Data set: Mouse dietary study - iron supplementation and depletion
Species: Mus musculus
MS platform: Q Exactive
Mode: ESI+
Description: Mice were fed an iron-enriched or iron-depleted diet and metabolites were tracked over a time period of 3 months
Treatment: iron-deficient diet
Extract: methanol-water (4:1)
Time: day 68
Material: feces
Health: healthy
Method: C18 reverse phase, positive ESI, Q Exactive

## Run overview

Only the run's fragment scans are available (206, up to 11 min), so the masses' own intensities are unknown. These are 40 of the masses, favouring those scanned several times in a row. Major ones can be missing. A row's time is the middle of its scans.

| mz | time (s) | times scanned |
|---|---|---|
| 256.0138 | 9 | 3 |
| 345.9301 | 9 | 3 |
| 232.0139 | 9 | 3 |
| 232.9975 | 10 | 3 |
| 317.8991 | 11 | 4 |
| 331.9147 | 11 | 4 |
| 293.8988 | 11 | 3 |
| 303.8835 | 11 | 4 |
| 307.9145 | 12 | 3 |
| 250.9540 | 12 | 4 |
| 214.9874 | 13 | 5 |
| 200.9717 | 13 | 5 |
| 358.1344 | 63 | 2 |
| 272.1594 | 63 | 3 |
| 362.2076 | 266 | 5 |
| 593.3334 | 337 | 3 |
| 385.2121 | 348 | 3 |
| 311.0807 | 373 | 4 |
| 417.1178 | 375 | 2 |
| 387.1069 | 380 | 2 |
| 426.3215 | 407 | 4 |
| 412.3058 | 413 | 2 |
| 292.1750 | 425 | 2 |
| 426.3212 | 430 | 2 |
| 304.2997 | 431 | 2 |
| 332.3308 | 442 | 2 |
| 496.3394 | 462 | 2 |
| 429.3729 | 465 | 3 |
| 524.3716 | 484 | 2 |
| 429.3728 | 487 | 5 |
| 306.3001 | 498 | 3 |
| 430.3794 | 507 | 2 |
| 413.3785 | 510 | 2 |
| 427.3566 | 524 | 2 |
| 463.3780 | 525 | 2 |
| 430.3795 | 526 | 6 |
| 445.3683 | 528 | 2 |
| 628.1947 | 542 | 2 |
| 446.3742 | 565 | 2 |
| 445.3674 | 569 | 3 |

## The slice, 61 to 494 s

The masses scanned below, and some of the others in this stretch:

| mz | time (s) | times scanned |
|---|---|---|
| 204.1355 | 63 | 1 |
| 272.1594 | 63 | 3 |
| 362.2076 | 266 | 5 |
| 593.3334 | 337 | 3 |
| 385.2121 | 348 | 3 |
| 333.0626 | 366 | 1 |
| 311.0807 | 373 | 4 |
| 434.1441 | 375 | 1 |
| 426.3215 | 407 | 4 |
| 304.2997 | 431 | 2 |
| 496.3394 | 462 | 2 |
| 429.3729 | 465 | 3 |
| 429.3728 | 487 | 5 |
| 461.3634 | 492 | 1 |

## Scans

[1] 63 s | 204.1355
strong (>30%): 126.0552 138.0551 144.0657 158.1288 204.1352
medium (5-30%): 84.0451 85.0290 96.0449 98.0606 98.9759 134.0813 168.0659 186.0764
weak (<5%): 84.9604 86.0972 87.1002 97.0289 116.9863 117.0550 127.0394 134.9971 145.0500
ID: By mass alone: 158.1288 C7H16N3O+, 144.0657 C6H10NO3+, 134.0813 C5H12NO3+, 98.0606 C5H8NO+, 96.0449 C5H6NO+, 85.0290 C4H5O2+. No formula scored well. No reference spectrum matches.

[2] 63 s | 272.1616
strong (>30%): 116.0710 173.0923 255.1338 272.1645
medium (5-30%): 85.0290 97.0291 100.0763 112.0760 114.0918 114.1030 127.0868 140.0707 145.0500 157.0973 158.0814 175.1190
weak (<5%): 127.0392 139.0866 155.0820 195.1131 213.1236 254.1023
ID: By mass alone: 173.0923 C7H13N2O3+, 158.0814 C7H12NO3+, 157.0973 C7H13N2O2+, 145.0500 C6H9O4+, 140.0707 C7H10NO2+, 127.0868 C6H11N2O+, 116.0710 C5H10NO2+, 114.1030 C5H12N3+, 114.0918 C6H12NO+, 112.0760 C6H10NO+, 100.0763 C5H10NO+, 85.0290 C4H5O2+. No formula scored well. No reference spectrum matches.

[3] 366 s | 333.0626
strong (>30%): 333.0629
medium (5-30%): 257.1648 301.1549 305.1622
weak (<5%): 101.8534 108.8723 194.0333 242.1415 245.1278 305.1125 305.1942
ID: Ion formula C12H14N4NaO4S+; adduct and structure open. Another ion of the same compound would help confirm this.

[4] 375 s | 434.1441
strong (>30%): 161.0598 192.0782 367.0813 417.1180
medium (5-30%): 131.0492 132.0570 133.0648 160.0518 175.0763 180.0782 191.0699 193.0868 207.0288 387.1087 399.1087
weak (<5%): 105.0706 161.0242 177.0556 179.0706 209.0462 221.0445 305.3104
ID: Tentatively Cleomiscosin C, COc1cc(C2Oc3c(OC)cc4ccc(=O)oc4c3OC2CO)cc(OC)c1O or a related isomer (C21H20O9, [M+NH4]+). Confidence 0.52. Class: Coumarinolignans.
Chance of each structure for C21H20O9 [M+NH4]+:
Cleomiscosin C, COc1cc(C2Oc3c(OC)cc4ccc(=O)oc4c3OC2CO)cc(OC)c1O, p=12%
something else, p=88%
Peaks:
417.1180: C21H21O9+
399.1087: C21H19O8+
387.1087: C20H19O8+
367.0813: C20H15O7+
207.0288: C10H7O5+
193.0868: C11H13O3+
192.0782: C11H12O3+•
191.0699: C11H11O3+
179.0706: C10H11O3+
177.0556: C10H9O3+
175.0763: C11H11O2+
161.0598: C10H9O2+
161.0242: C9H5O3+
160.0518: C10H8O2+•
133.0648: C9H9O+
132.0570: C9H8O+•
131.0492: C9H7O+
105.0706: C8H9+

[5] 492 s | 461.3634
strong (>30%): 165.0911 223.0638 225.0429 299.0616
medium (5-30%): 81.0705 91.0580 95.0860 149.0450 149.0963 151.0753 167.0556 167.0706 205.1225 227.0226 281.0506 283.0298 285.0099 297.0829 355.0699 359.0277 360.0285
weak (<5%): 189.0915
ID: By mass alone: 167.0706 C9H11O3+, 149.0963 C10H13O+, 149.0450 C5H9O5+, 95.0860 C7H11+. No formula scored well. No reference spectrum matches.

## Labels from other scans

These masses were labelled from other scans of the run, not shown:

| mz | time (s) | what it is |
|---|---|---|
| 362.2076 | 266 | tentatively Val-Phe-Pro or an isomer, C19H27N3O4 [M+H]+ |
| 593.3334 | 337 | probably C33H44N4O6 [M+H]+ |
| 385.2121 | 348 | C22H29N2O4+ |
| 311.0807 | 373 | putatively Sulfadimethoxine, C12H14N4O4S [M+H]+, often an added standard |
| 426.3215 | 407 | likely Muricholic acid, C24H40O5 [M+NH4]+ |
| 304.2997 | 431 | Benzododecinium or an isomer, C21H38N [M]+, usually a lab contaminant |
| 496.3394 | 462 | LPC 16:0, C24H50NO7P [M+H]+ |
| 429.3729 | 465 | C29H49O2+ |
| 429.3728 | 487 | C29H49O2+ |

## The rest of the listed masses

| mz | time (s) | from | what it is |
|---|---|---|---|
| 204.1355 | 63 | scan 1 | unlabelled |
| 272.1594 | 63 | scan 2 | unlabelled |
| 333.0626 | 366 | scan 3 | probably C12H14N4NaO4S+ |
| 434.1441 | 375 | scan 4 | tentatively Cleomiscosin C or an isomer, C21H20O9 [M+NH4]+ |
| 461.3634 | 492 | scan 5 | unlabelled |